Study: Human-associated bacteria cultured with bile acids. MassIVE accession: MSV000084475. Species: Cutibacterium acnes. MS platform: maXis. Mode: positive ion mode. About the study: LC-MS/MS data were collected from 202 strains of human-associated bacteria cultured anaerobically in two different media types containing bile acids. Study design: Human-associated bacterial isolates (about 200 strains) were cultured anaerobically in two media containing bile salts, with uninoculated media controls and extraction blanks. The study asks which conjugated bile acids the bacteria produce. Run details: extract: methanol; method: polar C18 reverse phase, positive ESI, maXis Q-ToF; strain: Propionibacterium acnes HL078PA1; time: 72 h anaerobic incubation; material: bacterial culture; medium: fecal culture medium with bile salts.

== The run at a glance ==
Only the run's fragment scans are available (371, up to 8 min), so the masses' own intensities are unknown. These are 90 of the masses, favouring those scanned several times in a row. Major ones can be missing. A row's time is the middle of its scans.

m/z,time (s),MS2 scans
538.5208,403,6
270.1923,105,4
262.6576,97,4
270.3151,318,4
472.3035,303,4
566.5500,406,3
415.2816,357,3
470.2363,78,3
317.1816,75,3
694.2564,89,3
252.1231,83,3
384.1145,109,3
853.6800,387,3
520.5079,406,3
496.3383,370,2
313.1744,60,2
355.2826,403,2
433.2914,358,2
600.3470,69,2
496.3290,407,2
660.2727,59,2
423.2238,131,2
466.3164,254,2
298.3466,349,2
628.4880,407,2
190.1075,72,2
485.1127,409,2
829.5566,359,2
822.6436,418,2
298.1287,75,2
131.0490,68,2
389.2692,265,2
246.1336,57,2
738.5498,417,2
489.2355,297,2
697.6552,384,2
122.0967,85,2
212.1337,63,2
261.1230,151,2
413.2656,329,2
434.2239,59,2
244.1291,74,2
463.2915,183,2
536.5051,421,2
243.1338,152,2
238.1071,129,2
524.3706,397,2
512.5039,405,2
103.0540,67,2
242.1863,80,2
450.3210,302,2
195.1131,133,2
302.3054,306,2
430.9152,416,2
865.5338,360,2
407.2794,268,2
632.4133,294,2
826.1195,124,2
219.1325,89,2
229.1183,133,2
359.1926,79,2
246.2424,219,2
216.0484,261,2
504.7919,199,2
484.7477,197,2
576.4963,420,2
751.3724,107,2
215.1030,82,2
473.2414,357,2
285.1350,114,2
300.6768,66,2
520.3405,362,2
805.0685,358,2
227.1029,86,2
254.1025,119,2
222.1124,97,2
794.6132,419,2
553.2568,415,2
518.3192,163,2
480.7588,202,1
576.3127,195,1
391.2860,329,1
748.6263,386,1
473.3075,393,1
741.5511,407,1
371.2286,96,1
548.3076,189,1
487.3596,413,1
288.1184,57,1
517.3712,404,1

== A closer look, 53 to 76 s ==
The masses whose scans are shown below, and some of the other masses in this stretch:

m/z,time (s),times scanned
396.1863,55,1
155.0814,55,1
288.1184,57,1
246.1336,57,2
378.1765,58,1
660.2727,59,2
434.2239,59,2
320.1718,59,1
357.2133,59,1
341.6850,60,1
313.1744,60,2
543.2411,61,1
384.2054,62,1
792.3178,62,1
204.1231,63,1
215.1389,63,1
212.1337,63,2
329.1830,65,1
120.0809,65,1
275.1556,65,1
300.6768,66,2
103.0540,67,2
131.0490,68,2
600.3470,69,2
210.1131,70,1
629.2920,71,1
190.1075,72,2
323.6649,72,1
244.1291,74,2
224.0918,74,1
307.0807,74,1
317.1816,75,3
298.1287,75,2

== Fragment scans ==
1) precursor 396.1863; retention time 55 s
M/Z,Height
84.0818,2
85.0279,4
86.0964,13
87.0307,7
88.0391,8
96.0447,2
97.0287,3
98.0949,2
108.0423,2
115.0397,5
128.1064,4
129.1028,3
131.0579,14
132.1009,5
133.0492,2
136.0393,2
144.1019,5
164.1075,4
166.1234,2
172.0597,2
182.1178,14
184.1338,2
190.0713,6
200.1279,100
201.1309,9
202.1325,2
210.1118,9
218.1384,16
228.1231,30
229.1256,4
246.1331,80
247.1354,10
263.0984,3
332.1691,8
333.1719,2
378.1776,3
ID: C16H30NO10+; most likely C16H29NO10 as [M+H]+. No structure assigned.
Fragment ions: 86.0964: C5H12N+ | 88.0391: C3H6NO2+ | 115.0397: C5H7O3+ | 128.1064: C7H14NO+ | 132.1009: C6H14NO2+ | 144.1019: C7H14NO2+ | 164.1075: C10H14NO+ | 182.1178: C10H16NO2+ | 190.0713: C7H12NO5+ | 200.1279: C10H18NO3+ (C6H12O7 lost) | 210.1118: C11H16NO3+ | 218.1384: C10H20NO4+ (C6H10O6 lost) | 228.1231: C11H18NO4+ (C5H12O6 lost) | 246.1331: C11H20NO5+ (C5H10O5 lost) | 332.1691: C15H26NO7+ (CH2O2 + H2O lost)

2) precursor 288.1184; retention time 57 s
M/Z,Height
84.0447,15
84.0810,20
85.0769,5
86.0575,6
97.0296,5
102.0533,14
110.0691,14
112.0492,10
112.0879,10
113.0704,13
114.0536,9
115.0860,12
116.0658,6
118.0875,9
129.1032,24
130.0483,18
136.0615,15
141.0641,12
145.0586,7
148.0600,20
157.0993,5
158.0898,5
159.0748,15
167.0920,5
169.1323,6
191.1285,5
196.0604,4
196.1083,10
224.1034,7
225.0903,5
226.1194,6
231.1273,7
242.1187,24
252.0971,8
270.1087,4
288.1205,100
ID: Composition C11H18N3O6+; not identified further. This scan alone may not settle the call.

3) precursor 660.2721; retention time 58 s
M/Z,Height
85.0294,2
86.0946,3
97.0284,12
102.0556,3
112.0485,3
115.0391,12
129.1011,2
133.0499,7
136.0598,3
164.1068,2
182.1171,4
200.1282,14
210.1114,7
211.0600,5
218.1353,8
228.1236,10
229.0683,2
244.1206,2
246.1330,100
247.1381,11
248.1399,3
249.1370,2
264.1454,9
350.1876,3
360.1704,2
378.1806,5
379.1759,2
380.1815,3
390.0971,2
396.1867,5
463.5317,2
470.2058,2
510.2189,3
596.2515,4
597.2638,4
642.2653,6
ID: Small ions: 115.0391 C5H7O3+, 97.0284 C5H5O2+. No confident formula. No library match.

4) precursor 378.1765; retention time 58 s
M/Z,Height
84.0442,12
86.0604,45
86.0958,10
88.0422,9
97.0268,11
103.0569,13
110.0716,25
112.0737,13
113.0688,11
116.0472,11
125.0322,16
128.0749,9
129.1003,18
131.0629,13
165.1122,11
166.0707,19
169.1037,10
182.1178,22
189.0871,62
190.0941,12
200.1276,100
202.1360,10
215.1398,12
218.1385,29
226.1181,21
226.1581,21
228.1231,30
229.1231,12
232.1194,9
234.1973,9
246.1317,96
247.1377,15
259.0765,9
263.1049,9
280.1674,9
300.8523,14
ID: Comes out with scan 1, and together they fit one molecule, C16H29NO10, as [M+H]+ there and [M+H-H2O]+ here. That would make the ion C16H28NO9+.

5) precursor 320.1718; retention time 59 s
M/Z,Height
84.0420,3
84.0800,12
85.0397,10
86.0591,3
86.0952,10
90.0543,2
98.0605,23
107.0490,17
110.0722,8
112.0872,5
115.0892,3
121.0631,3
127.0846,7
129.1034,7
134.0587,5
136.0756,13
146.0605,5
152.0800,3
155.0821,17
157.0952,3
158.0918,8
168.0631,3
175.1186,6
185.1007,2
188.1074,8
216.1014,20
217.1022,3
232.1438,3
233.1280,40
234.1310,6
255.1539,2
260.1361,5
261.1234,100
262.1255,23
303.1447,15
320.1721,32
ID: Tentatively N=C(N)NCCCC1NC(=O)C(Cc2ccc(O)cc2)NC1=O or a related isomer (C15H21N5O3, [M+H]+).
Fragment ions: 84.0800: C5H10N+ | 85.0397: C3H5N2O+ | 98.0605: C5H8NO+ | 107.0490: C7H7O+ | 112.0872: C5H10N3+ | 136.0756: C8H10NO+ (C7H12N4O2 lost) | 146.0605: C9H8NO+ (C6H14N4O2 lost) | 155.0821: C7H11N2O2+ (C8H11N3O lost) | 158.0918: C6H12N3O2+ (C9H10N2O lost) | 175.1186: C6H15N4O2+ (C9H7NO lost) | 188.1074: C12H14NO+ (C3H8N4O2 lost) | 216.1014: C13H14NO2+ (C2H8N4O lost) | 233.1280: C13H17N2O2+ (C2H5N3O lost) | 261.1234: C14H17N2O3+ (CH5N3 lost) | 303.1447: C15H19N4O3+ (NH3 lost) | 320.1721: precursor

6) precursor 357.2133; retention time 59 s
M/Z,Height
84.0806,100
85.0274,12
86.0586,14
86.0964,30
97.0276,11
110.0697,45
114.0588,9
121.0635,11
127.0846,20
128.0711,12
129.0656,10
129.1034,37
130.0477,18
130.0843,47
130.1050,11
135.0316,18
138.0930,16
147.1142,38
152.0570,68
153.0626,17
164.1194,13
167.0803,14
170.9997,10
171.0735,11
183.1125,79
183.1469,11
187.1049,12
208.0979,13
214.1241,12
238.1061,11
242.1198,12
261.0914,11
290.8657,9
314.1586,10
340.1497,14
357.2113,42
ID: Tentative composition C16H29N4O5+. This scan alone may not settle the call.
Fragment ions: 84.0806: C5H10N+ | 85.0274: C4H5O2+ | 86.0964: C5H12N+ | 97.0276: C5H5O2+ | 121.0635: C6H7N3+• | 128.0711: C6H10NO2+ | 129.0656: C5H9N2O2+ | 135.0316: C7H5NO2+• | 152.0570: C7H8N2O2+• | 164.1194: C11H16O+• | 167.0803: C8H11N2O2+ (C8H18N2O3 lost) | 183.1125: C9H15N2O2+ (C7H14N2O3 lost) | 208.0979: C14H12N2+• | 238.1061: C12H16NO4+ (C4H13N3O lost) | 314.1586: C13H22N4O5+• | 357.2113: precursor

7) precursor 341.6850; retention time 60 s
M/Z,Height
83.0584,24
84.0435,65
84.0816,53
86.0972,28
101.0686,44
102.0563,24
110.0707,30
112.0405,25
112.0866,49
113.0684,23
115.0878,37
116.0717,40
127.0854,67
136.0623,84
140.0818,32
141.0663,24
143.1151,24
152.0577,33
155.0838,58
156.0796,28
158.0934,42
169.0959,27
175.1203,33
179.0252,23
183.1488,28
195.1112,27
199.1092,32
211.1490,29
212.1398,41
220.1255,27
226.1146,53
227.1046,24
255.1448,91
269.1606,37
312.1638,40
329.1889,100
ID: Small ions: 110.0707 C5H8N3+, 86.0972 C5H12N+, 84.0816 C5H10N+, 84.0435 C4H6NO+. Possible markers: 110.0707 (histidine immonium), 86.0972 (leucine or isoleucine immonium), 84.0816 (lysine or pipecolate immonium). No confident formula. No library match.

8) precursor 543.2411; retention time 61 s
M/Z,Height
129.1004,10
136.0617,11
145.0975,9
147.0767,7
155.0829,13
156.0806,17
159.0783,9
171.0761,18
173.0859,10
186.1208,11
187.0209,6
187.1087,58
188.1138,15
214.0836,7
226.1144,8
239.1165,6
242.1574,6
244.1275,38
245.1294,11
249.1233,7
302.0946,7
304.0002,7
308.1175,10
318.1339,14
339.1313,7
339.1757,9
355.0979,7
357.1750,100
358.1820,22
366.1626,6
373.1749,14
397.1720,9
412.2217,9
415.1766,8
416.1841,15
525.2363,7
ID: C22H35N6O10+; most likely C22H34N6O10 as [M+H]+. No structure assigned. This scan alone may not settle the call.
Fragment ions: 136.0617: C5H6N5+ | 145.0975: C6H13N2O2+ | 147.0767: C5H11N2O3+ | 156.0806: C11H10N+ | 171.0761: C7H11N2O3+ | 226.1144: C5H16N5O5+ | 239.1165: C15H15N2O+ | 249.1233: C13H17N2O3+ | 302.0946: C6H16N5O9+ | 318.1339: C17H20NO5+ | 355.0979: C12H15N6O7+ (C10H20O3 lost) | 358.1820: C12H28N3O9+ (C10H7N3O lost) | 373.1749: C20H25N2O5+ (C2H10N4O5 lost) | 397.1720: C17H25N4O7+ (C5H10N2O3 lost) | 415.1766: C12H27N6O10+ (C10H8 lost)

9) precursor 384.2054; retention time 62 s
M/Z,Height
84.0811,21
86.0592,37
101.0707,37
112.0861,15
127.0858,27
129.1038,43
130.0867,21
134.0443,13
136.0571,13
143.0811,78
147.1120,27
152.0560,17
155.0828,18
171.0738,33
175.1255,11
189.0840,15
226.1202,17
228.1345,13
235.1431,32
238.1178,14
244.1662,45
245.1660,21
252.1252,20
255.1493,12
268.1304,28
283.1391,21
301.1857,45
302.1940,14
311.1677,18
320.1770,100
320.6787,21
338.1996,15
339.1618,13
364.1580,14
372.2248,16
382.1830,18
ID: Precursor loses CH2O2 to 338.1996. Small ions: 147.1120 C6H15N2O2+, 143.0811 C6H11N2O2+, 130.0867 C6H12NO2+, 112.0861 C5H10N3+, 101.0707 C4H9N2O+, 86.0592 C4H8NO+, 84.0811 C5H10N+. Possible markers: 84.0811 (lysine or pipecolate immonium). No confident formula. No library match.

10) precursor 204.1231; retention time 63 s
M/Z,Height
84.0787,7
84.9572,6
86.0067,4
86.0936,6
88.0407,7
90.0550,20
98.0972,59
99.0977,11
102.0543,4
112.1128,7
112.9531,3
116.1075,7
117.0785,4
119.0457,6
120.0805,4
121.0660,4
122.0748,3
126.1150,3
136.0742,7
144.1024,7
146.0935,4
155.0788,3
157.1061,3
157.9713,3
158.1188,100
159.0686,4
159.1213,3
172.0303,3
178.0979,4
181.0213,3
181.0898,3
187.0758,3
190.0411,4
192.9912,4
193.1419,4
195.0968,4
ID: Composition C9H18NO4+; not identified further. This scan alone may not settle the call.

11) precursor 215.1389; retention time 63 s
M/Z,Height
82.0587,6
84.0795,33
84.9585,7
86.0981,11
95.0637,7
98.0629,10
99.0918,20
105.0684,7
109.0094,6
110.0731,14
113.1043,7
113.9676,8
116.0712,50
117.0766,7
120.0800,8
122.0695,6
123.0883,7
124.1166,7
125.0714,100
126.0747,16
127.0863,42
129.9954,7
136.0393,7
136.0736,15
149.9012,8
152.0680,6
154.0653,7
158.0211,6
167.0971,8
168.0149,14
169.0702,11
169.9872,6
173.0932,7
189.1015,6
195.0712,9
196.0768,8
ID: C10H19N2O3+; most likely C10H18N2O3 as [M+H]+. No structure assigned.
Fragment ions: 99.0918: C5H11N2+ (C5H8O3 lost) | 116.0712: C5H10NO2+ (C5H9NO lost) | 120.0800: C8H10N+ | 125.0714: C6H9N2O+ (C4H10O2 lost) | 127.0863: C6H11N2O+ (C4H8O2 lost)

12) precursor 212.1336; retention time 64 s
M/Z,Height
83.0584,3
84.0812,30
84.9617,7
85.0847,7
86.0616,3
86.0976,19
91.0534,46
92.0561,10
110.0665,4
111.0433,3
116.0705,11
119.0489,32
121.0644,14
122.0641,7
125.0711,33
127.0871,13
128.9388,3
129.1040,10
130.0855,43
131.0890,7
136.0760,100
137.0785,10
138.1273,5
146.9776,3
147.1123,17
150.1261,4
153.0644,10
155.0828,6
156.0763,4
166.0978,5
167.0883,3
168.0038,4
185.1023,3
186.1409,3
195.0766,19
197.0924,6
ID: Small ions: 138.1273 C9H16N+. No confident formula. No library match.

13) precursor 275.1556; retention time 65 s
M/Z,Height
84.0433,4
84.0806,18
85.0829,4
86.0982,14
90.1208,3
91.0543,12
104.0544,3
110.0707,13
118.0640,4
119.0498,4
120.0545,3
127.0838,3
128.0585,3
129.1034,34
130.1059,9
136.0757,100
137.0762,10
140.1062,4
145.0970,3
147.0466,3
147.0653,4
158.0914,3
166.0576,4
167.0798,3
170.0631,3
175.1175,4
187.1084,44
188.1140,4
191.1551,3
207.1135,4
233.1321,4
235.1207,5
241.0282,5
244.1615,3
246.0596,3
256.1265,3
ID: Small ions: 91.0543 C7H7+, 84.0806 C5H10N+. Possible markers: 84.0806 (lysine or pipecolate immonium). No confident formula. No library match.

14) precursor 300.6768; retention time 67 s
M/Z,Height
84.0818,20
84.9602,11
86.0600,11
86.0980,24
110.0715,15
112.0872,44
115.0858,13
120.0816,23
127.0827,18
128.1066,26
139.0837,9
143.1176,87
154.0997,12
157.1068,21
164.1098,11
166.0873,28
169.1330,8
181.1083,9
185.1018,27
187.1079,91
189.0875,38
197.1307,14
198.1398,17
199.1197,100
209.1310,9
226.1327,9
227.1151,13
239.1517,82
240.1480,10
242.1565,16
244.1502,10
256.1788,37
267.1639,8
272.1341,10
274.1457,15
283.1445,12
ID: Small ions: 86.0600 C4H8NO+. No confident formula. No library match.

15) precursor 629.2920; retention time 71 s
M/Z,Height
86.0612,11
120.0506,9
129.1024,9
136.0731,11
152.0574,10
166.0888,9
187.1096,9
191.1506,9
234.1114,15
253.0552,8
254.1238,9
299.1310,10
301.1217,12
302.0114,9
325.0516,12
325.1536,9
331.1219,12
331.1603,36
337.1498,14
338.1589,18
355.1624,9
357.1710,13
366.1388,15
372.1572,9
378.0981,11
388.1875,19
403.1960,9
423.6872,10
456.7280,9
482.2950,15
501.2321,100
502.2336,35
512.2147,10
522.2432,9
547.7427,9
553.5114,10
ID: Small ions: 129.1024 C6H13N2O+. Formula candidates: C29H45N2O13+ 0.12. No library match.

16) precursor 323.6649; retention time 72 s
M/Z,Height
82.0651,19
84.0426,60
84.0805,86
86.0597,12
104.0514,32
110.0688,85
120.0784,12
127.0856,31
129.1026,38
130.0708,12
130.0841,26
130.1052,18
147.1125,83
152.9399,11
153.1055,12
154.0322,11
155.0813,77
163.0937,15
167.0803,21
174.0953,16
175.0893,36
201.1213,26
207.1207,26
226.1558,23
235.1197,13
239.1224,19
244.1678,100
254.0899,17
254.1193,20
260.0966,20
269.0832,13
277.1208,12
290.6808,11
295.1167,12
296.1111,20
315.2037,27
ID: Small ions: 86.0597 C4H8NO+, 84.0805 C5H10N+, 82.0651 C5H8N+. Possible markers: 84.0805 (lysine or pipecolate immonium). No confident formula. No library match.

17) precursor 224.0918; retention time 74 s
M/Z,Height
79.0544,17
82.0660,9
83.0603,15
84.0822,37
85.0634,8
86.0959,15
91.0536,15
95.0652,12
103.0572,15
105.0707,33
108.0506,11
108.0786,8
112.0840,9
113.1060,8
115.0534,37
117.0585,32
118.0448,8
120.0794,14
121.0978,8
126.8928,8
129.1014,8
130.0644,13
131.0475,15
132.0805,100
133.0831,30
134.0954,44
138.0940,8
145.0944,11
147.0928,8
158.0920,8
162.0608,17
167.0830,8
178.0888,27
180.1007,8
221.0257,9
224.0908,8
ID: C11H14NO4+; most likely C11H13NO4 as [M+H]+. No structure assigned.

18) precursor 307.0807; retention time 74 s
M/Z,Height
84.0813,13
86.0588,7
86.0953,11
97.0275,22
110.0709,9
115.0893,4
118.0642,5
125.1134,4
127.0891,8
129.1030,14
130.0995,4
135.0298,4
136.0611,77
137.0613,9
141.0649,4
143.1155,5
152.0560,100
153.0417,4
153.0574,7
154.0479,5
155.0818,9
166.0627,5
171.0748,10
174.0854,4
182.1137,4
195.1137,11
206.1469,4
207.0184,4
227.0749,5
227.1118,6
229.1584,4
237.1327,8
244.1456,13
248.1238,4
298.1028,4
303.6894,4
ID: Small ions: 129.1030 C6H13N2O+, 118.0642 C8H8N+, 110.0709 C5H8N3+, 84.0813 C5H10N+. No confident formula. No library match.

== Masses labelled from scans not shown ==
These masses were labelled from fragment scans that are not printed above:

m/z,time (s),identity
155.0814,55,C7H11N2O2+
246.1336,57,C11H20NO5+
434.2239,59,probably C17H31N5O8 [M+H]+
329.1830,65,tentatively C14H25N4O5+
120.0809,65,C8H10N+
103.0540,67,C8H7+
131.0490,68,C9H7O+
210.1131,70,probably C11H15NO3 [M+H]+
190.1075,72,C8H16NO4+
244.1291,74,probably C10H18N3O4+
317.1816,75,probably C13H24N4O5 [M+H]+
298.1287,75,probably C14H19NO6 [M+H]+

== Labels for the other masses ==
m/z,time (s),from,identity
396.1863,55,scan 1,probably C16H29NO10 [M+H]+
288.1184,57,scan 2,probably C11H18N3O6+
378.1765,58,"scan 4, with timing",probably [M+H-H2O]+ of the molecule that gives 396.1863 (C16H29NO10)
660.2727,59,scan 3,not assigned
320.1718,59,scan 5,"tentatively N=C(N)NCCCC1NC(=O)C(Cc2ccc(O)cc2)NC1=O or an isomer, C15H21N5O3 [M+H]+"
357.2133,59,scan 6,tentatively C16H29N4O5+
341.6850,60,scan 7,not assigned
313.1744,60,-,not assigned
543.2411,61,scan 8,probably C22H34N6O10 [M+H]+
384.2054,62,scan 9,not assigned
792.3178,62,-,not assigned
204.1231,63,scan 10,probably C9H18NO4+
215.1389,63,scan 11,probably C10H18N2O3 [M+H]+
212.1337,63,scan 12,not assigned
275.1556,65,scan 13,not assigned
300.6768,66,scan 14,not assigned
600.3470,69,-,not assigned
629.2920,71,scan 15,not assigned
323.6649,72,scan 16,not assigned
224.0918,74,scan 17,probably C11H13NO4 [M+H]+
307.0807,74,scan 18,not assigned

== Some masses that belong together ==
- At 55 s, 2 masses probably come from one molecule, C16H29NO10: 396.1863 [M+H]+ and 378.1765 [M+H-H2O]+.